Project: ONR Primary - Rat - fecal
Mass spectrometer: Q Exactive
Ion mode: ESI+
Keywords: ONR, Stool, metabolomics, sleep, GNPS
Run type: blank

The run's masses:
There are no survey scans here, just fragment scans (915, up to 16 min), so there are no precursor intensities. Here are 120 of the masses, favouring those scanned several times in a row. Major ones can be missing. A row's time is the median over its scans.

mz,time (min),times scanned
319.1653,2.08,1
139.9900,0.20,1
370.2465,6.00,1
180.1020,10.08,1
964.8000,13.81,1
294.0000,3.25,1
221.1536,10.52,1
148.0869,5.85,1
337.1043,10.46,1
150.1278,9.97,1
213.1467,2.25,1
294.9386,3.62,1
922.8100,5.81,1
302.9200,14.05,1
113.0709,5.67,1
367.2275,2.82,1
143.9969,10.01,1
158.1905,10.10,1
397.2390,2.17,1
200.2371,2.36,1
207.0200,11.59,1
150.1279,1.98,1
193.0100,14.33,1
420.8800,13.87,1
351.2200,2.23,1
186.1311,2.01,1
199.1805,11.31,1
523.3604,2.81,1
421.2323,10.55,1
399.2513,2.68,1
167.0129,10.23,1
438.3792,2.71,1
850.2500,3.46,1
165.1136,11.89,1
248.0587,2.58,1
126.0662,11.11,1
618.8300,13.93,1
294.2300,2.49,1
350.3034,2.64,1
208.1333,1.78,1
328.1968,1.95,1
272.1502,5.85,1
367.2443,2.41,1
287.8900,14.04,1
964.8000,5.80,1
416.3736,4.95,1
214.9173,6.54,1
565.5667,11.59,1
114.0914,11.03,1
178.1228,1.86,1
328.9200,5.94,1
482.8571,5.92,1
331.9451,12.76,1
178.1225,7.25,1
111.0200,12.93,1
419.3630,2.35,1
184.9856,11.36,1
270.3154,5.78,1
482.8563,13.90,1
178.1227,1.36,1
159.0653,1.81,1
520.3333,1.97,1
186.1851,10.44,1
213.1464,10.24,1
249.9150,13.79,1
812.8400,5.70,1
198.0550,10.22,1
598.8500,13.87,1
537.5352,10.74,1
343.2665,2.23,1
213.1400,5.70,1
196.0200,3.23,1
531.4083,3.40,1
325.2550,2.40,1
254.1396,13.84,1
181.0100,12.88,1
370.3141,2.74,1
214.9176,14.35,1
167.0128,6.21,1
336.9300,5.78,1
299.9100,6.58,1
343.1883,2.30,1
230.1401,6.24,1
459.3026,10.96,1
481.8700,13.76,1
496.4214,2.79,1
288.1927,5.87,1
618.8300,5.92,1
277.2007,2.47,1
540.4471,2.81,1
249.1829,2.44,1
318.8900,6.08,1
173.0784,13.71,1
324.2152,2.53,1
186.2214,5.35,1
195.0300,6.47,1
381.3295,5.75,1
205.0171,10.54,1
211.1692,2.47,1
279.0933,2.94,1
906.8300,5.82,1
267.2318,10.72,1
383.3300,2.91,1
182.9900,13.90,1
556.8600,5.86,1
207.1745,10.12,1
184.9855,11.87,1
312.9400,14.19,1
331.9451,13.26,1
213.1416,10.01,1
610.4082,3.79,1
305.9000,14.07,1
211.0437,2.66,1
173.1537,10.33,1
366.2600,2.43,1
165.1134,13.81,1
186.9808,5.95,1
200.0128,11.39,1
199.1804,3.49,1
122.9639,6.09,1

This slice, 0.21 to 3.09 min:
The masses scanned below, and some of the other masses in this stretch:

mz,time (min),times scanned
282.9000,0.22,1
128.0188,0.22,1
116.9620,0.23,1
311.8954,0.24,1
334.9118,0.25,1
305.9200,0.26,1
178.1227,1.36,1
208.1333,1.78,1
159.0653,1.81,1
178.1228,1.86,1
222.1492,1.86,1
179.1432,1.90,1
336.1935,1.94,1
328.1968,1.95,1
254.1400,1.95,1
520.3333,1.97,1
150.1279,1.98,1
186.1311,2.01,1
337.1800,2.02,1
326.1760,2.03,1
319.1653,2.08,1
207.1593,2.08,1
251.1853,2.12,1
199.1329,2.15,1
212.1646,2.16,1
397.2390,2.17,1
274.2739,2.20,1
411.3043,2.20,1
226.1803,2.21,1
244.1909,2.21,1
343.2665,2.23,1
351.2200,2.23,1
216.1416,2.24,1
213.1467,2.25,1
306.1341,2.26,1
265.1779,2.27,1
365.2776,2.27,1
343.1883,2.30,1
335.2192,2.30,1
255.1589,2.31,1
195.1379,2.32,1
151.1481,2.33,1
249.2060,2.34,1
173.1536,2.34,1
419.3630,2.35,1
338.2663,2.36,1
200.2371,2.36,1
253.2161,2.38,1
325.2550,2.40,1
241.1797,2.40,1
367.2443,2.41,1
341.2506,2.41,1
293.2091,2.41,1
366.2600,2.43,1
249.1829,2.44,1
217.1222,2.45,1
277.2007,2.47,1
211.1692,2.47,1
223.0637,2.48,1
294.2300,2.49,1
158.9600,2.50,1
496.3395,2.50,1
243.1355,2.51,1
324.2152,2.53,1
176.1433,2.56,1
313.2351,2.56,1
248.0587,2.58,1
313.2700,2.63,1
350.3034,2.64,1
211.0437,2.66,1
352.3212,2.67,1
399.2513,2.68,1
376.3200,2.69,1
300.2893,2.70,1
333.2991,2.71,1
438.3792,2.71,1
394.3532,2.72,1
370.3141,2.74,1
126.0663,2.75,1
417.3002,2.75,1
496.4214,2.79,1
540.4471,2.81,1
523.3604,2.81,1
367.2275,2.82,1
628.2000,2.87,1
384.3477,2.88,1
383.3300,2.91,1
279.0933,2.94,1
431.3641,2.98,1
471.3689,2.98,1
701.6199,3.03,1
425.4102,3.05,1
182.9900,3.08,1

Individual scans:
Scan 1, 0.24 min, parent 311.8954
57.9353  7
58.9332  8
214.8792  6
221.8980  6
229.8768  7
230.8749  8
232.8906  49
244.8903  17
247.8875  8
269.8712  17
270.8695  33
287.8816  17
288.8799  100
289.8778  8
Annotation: Likely inorganic or metal-containing ion.

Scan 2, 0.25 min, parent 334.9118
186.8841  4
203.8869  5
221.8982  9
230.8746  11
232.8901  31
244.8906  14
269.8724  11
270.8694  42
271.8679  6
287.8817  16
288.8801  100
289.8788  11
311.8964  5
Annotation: Likely inorganic or metal-containing ion.

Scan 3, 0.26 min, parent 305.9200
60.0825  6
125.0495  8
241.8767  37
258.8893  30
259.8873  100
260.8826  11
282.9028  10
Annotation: Likely inorganic or metal-containing ion.

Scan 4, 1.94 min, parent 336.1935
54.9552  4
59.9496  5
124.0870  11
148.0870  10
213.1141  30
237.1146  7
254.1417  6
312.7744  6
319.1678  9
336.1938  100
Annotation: Best ion formula, uncertain: C18H22N7+.
Annotated peaks:
336.1938: precursor
319.1678: C18H19N6+ loss of NH3
237.1146: C14H13N4+ loss of C4H9N3
213.1141: C12H13N4+
148.0870: C8H10N3+
124.0870: C6H10N3+

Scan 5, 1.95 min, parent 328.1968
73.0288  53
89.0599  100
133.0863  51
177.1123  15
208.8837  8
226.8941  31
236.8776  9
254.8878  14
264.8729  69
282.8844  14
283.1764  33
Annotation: [M+NH4]+ of C13H26O8; a weak lead is O=COCCOCCOCCOCCOCCOCCO or something close to it. Likely class: Carboxylic acids and derivatives.
Possible structures for C13H26O8 [M+NH4]+ (probability):
O=COCCOCCOCCOCCOCCOCCO 0.41
not listed 0.59
Annotated peaks:
283.1764: C12H27O7+ loss of CH3NO
177.1123: C8H17O4+
133.0863: C6H13O3+
89.0599: C4H9O2+
73.0288: C3H5O2+

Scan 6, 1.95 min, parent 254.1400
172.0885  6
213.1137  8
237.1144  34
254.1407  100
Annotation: Ion C14H16N5+, likely [M+H]+ of C14H15N5; structure open.
Annotated peaks:
254.1407: precursor
237.1144: C14H13N4+ loss of NH3
213.1137: C12H13N4+ loss of C2H3N

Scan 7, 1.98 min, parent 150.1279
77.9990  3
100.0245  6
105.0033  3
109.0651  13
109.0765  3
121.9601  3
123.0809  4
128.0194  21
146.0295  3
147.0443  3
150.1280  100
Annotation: Best ion formula, uncertain: C10H16N+.

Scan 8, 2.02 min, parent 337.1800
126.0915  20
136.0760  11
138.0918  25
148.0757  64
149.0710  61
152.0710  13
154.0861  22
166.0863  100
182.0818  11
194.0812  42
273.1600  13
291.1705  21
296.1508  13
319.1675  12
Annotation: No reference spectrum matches. No formula scored well.

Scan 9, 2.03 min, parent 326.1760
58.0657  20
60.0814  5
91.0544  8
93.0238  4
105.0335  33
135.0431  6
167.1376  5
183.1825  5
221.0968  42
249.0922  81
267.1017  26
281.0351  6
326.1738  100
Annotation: The ion is C20H24NO3+.
Annotated peaks:
326.1738: precursor
267.1017: C17H15O3+ loss of C3H9N
249.0922: C17H13O2+
221.0968: C16H13O+
105.0335: C7H5O+
91.0544: C7H7+
60.0814: C3H10N+
58.0657: C3H8N+

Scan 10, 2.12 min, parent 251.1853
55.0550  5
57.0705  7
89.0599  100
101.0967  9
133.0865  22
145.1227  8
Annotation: Putatively Tetraethyleneglycol monobutyl ether (C12H26O5, [M+H]+): CCCCOCCOCCOCCOCCO.
Annotated peaks:
145.1227: C8H17O2+ (piece *CCOCCOCCCC)
133.0865: C6H13O3+ (piece *CCOCCOCCO)
101.0967: C6H13O+ (piece *CCOCCCC)
89.0599: C4H9O2+ (piece *CCOCCO)
57.0705: C4H9+ (piece *CCCC)
55.0550: C4H7+

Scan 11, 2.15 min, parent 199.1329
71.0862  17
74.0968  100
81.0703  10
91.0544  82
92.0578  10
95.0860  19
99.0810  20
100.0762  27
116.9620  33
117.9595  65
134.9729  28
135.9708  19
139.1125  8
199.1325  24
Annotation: Best ion formula, uncertain: C11H19O3+. Much of the strong signal is not assigned to this ion.

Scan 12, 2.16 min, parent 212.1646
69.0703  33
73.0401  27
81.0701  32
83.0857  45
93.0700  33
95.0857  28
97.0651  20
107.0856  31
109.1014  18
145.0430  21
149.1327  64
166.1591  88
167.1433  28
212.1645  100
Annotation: The ion is C12H22NO2+.
Annotated peaks:
212.1645: precursor
167.1433: C11H19O+ loss of CH3NO
166.1591: C11H20N+ loss of CH2O2
149.1327: C11H17+ loss of CH5NO2
109.1014: C8H13+
107.0856: C8H11+
97.0651: C6H9O+
95.0857: C7H11+
93.0700: C7H9+
83.0857: C6H11+
81.0701: C6H9+
69.0703: C5H9+

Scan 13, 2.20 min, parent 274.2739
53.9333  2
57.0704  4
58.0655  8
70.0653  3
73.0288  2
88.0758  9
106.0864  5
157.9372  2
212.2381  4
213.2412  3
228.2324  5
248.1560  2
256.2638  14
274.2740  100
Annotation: The ion is C16H36NO2+. Likely class: Fatty Acyls.
Annotated peaks:
274.2740: precursor
256.2638: C16H34NO+ loss of H2O
228.2324: C14H30NO+ loss of C2H6O
212.2381: C14H30N+ loss of C2H6O2
73.0288: C3H5O2+
57.0704: C4H9+

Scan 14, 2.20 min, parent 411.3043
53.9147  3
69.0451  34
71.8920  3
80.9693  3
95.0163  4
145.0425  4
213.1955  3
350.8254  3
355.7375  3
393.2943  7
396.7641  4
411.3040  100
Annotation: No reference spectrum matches. Ranked ion formulas (unconfirmed): C23H43N2O2S+, score 0.28; C19H43N2O7+, score 0.12. Precursor loses H2O to 393.2943.

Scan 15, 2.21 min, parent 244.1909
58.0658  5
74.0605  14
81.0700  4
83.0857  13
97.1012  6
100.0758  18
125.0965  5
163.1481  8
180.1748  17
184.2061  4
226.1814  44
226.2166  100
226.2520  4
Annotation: Ion C13H26NO3+, likely [M+H]+ of C13H25NO3; structure open.
Possible structures for C13H25NO3 [M+H]+ (probability):
13-amino-13-oxotridecanoic acid, NC(=O)CCCCCCCCCCCC(=O)O (in silico) 0.09
N-Undecanoylglycine, CCCCCCCCCCC(=O)NCC(=O)O 0.05
not listed 0.86
Annotated peaks:
226.1814: C13H24NO2+ loss of H2O
180.1748: C12H22N+ loss of CH2O2 + H2O
163.1481: C12H19+
125.0965: C8H13O+
100.0758: C5H10NO+
97.1012: C7H13+
83.0857: C6H11+
81.0700: C6H9+
74.0605: C3H8NO+
58.0658: C3H8N+

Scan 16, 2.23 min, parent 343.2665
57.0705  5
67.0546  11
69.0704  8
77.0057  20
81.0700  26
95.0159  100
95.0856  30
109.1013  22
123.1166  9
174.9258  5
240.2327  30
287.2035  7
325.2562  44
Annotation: Best ion formula, uncertain: C20H39O2S+.
Annotated peaks:
325.2562: C20H37OS+ loss of H2O
287.2035: C16H31O2S+ loss of C4H8
123.1166: C9H15+
109.1013: C8H13+
95.0856: C7H11+
95.0159: C2H7O2S+
81.0700: C6H9+
77.0057: C2H5OS+
69.0704: C5H9+
67.0546: C5H7+
57.0705: C4H9+

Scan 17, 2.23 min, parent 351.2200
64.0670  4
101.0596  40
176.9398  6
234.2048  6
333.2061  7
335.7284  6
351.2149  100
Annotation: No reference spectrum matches. Ranked ion formulas (unconfirmed): C17H35O5S+, score 0.10.

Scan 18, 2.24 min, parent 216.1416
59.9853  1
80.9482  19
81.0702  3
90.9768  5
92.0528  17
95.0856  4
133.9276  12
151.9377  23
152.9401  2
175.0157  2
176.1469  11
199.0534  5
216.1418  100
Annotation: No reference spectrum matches. No formula scored well.

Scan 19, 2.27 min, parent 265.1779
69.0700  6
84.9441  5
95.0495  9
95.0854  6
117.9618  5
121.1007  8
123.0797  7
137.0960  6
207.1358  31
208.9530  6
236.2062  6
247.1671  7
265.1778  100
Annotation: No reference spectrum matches. No formula scored well. Precursor loses H2O to 247.1671.

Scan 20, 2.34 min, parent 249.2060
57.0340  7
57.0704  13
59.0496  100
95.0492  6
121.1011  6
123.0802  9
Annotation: Ion C13H29O4+, likely [M+H]+ of C13H28O4; structure open. Likely class: Organooxygen compounds.
Possible structures for C13H28O4 [M+H]+ (probability):
Tripropylene glycol butyl ether, CCCCOC(CC)OC(C)COC(O)CC 0.13
2-[2-[2-(2-methylpropoxy)propoxy]propoxy]propan-1-ol, CC(C)COC(C)COC(C)COC(C)CO 0.03
Tri(propylene glycol) butyl ether, CCCCOCC(C)OCC(C)OCC(C)O 0.03
not listed 0.81
Annotated peaks:
123.0802: C8H11O+
121.1011: C9H13+
95.0492: C6H7O+
59.0496: C3H7O+
57.0704: C4H9+
57.0340: C3H5O+

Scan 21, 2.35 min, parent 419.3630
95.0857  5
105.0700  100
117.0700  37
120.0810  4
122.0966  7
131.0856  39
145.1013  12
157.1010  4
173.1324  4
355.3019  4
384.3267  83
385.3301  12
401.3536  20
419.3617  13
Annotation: Ion C26H47N2O2+, likely [M+H]+ of C26H46N2O2; structure open.
Annotated peaks:
419.3617: precursor
401.3536: C26H45N2O+ loss of H2O
384.3267: C26H42NO+ loss of H2O + NH3
173.1324: C13H17+
157.1010: C12H13+
145.1013: C11H13+
131.0856: C10H11+
122.0966: C8H12N+
120.0810: C8H10N+
117.0700: C9H9+
105.0700: C8H9+
95.0857: C7H11+

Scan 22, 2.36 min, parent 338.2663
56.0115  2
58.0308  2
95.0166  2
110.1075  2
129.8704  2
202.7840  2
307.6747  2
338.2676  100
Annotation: The ion is C18H37NNaO3+. This ion alone may not settle the call.

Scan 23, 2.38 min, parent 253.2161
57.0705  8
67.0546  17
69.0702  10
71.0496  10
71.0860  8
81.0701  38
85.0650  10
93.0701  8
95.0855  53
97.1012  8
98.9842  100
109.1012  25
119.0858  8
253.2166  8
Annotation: The ion is C16H29O2+.
Annotated peaks:
253.2166: precursor
119.0858: C9H11+
109.1012: C8H13+
97.1012: C7H13+
95.0855: C7H11+
93.0701: C7H9+
85.0650: C5H9O+
81.0701: C6H9+
71.0860: C5H11+
71.0496: C4H7O+
69.0702: C5H9+
67.0546: C5H7+
57.0705: C4H9+

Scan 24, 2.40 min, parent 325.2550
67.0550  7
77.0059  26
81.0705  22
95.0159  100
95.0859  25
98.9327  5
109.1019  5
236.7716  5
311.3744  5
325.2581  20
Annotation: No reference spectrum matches. No formula scored well.

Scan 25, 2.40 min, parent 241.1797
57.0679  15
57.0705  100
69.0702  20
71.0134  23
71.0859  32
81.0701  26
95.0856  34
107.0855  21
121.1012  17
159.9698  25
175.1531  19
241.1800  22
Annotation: Best ion formula, uncertain: C14H25O3+.
Annotated peaks:
241.1800: precursor
121.1012: C9H13+
107.0855: C8H11+
95.0856: C7H11+
81.0701: C6H9+
71.0859: C5H11+
71.0134: C3H3O2+
69.0702: C5H9+
57.0705: C4H9+

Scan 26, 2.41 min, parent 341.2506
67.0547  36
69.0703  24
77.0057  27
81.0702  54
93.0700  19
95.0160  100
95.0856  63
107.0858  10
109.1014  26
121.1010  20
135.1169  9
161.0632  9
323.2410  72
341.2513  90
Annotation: Precursor ion composition C20H37O2S+; no structure assigned.
Annotated peaks:
341.2513: precursor
323.2410: C20H35OS+ loss of H2O
161.0632: C7H13O2S+
135.1169: C10H15+
121.1010: C9H13+
109.1014: C8H13+
107.0858: C8H11+
95.0856: C7H11+
95.0160: C2H7O2S+
93.0700: C7H9+
81.0702: C6H9+
77.0057: C2H5OS+
69.0703: C5H9+
67.0547: C5H7+

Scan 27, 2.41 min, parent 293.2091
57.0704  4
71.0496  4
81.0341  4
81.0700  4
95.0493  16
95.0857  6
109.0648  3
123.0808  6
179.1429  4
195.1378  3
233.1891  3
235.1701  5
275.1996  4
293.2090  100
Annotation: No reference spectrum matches. Ranked ion formulas (unconfirmed): C16H30NaO3+, score 0.12. Precursor loses H2O to 275.1996, C2H4O2 to 233.1891.

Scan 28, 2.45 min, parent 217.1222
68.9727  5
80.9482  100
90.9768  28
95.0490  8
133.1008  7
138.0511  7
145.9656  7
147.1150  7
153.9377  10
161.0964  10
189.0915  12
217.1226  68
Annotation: The ion is C14H17O2+. This ion alone may not settle the call. Much of the strong signal is not assigned to this ion.

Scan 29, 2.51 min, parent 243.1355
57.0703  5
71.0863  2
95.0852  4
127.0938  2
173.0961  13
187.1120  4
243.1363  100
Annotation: The ion is C14H20NaO2+. This ion alone may not settle the call.
Annotated peaks:
243.1363: precursor
187.1120: C13H15O+
173.0961: C12H13O+
95.0852: C7H11+
71.0863: C5H11+
57.0703: C4H9+

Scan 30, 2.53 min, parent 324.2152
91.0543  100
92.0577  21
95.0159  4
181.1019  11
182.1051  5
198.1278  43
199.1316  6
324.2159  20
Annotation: Ion C21H27N2O+, likely [M+H]+ of C21H26N2O; structure open. The selected precursor is its M+1 isotope peak.

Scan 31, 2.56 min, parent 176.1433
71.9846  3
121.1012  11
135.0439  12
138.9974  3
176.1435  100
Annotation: Best ion formula, uncertain: C12H18N+.

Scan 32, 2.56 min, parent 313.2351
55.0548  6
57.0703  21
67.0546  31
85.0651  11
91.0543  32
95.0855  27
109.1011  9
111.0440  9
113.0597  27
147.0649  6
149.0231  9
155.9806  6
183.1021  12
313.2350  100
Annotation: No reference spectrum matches. Ranked ion formulas (unconfirmed): C16H34NaO4+, score 0.11.

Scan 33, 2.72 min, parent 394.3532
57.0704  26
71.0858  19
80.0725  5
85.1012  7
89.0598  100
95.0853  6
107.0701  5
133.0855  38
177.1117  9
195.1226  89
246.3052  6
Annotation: Ion C21H48NO5+, likely [M+NH4]+ of C21H44O5; structure open. Likely class: Organooxygen compounds.
Annotated peaks:
195.1226: C8H19O5+
107.0701: C4H11O3+
95.0853: C7H11+
85.1012: C6H13+
71.0858: C5H11+
57.0704: C4H9+

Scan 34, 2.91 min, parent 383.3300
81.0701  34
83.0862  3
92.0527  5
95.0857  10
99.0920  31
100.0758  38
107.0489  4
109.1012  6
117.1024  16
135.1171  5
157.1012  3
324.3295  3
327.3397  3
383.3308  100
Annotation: Best ion formula, uncertain: C27H43O+. A better scan would help confirm this.

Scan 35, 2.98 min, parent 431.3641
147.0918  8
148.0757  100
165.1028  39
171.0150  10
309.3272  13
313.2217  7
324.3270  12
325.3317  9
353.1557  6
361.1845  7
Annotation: Ion C27H47N2O2+, likely [M+H]+ of C27H46N2O2; structure open. Likely class: Benzene and substituted derivatives.
Annotated peaks:
324.3270: C21H42NO+
309.3272: C20H41N2+
165.1028: C9H13N2O+
148.0757: C9H10NO+
147.0918: C9H11N2+

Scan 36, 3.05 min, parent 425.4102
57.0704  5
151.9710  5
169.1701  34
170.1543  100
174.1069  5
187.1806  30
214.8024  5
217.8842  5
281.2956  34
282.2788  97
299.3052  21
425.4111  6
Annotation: Ion C26H53N2O2+, likely [M+H]+ of C26H52N2O2; structure open.
Possible structures for C26H52N2O2 [M+H]+ (probability):
CCCCCCCCCCCCCCCC(=O)NCCNC(=O)CCCCCCC (in silico) 0.20
not listed 0.80
Annotated peaks:
425.4111: precursor
299.3052: C18H39N2O+
282.2788: C18H36NO+
281.2956: C18H37N2+
187.1806: C10H23N2O+
170.1543: C10H20NO+
169.1701: C10H21N2+
57.0704: C4H9+

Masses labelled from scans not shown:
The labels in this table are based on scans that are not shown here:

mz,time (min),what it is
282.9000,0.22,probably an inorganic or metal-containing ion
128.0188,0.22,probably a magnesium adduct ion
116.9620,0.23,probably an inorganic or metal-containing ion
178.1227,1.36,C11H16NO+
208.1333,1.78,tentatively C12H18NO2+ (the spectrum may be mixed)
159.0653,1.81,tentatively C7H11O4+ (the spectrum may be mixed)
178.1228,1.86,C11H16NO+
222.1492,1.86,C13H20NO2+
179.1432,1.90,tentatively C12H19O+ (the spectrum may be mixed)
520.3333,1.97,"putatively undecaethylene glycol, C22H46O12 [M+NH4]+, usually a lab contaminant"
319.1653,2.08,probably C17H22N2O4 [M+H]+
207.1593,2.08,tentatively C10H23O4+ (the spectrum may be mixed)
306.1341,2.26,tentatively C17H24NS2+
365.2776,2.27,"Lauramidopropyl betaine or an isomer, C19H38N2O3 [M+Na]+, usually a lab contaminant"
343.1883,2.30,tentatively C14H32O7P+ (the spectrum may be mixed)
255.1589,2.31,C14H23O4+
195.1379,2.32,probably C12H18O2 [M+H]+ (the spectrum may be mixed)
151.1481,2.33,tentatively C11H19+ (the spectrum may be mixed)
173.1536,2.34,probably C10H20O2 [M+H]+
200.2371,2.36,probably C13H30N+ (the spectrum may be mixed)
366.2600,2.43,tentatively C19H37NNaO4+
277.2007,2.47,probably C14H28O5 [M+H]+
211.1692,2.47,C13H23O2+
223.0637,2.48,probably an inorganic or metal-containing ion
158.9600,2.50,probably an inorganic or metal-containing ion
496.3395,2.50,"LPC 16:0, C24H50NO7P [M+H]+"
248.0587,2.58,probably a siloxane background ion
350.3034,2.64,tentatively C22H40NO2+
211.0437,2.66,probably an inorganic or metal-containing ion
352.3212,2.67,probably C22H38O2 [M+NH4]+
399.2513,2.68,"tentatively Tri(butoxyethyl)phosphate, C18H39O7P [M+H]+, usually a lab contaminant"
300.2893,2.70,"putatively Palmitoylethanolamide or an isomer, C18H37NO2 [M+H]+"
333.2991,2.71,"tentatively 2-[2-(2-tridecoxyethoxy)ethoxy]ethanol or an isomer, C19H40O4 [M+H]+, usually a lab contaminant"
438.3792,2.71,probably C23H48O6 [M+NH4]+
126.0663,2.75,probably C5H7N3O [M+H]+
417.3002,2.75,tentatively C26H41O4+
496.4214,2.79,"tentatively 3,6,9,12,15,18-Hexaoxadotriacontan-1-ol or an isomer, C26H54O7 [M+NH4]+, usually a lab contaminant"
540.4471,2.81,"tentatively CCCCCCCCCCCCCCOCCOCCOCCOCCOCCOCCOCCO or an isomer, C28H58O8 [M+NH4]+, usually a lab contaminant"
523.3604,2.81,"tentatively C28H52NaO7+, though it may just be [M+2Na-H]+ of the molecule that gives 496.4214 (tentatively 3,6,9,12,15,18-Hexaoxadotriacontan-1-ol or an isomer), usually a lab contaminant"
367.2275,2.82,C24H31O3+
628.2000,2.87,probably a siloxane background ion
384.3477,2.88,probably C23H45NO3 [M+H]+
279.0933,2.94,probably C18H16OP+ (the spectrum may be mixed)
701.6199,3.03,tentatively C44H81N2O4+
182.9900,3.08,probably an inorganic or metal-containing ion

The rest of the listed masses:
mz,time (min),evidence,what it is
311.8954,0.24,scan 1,probably an inorganic or metal-containing ion
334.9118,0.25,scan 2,probably an inorganic or metal-containing ion
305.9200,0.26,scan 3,probably an inorganic or metal-containing ion
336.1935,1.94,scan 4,tentatively C18H22N7+
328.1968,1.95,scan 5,"tentatively O=COCCOCCOCCOCCOCCOCCO or an isomer, C13H26O8 [M+NH4]+, usually a lab contaminant"
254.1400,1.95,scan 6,probably C14H15N5 [M+H]+
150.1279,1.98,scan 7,tentatively C10H16N+
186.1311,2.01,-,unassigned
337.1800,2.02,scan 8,unassigned
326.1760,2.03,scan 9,C20H24NO3+
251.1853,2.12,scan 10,"putatively Tetraethyleneglycol monobutyl ether, C12H26O5 [M+H]+, usually a lab contaminant"
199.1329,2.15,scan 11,tentatively C11H19O3+ (the spectrum may be mixed)
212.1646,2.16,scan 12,C12H22NO2+
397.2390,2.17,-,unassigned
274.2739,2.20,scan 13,C16H36NO2+
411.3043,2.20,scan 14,unassigned
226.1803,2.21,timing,probably [M+H-H2O]+ of the molecule that gives 244.1909 (C13H25NO3)
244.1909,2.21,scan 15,probably C13H25NO3 [M+H]+
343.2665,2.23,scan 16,tentatively C20H39O2S+
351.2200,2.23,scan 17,unassigned
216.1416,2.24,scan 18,unassigned
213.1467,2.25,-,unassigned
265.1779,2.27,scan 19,unassigned
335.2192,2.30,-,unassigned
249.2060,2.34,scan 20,probably C13H28O4 [M+H]+
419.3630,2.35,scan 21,probably C26H46N2O2 [M+H]+
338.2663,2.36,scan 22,probably C18H37NNaO3+
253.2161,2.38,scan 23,C16H29O2+
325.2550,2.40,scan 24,unassigned
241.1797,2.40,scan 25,tentatively C14H25O3+
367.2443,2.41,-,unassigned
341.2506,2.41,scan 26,C20H37O2S+
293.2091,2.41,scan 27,unassigned
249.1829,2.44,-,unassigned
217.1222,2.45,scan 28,probably C14H17O2+ (the spectrum may be mixed)
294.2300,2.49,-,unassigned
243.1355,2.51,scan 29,probably C14H20NaO2+
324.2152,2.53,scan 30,perhaps an isotope peak of C21H27N2O+
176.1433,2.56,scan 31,tentatively C12H18N+
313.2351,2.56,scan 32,unassigned
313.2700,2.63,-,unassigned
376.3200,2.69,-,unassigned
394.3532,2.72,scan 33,probably C21H44O5 [M+NH4]+
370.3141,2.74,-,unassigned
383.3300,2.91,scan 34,tentatively C27H43O+
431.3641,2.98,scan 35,probably C27H46N2O2 [M+H]+
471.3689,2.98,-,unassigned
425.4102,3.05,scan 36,probably C26H52N2O2 [M+H]+

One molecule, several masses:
- At 2.21 min, 2 masses probably come from one molecule, C13H25NO3: 244.1909 [M+H]+ and 226.1803 [M+H-H2O]+.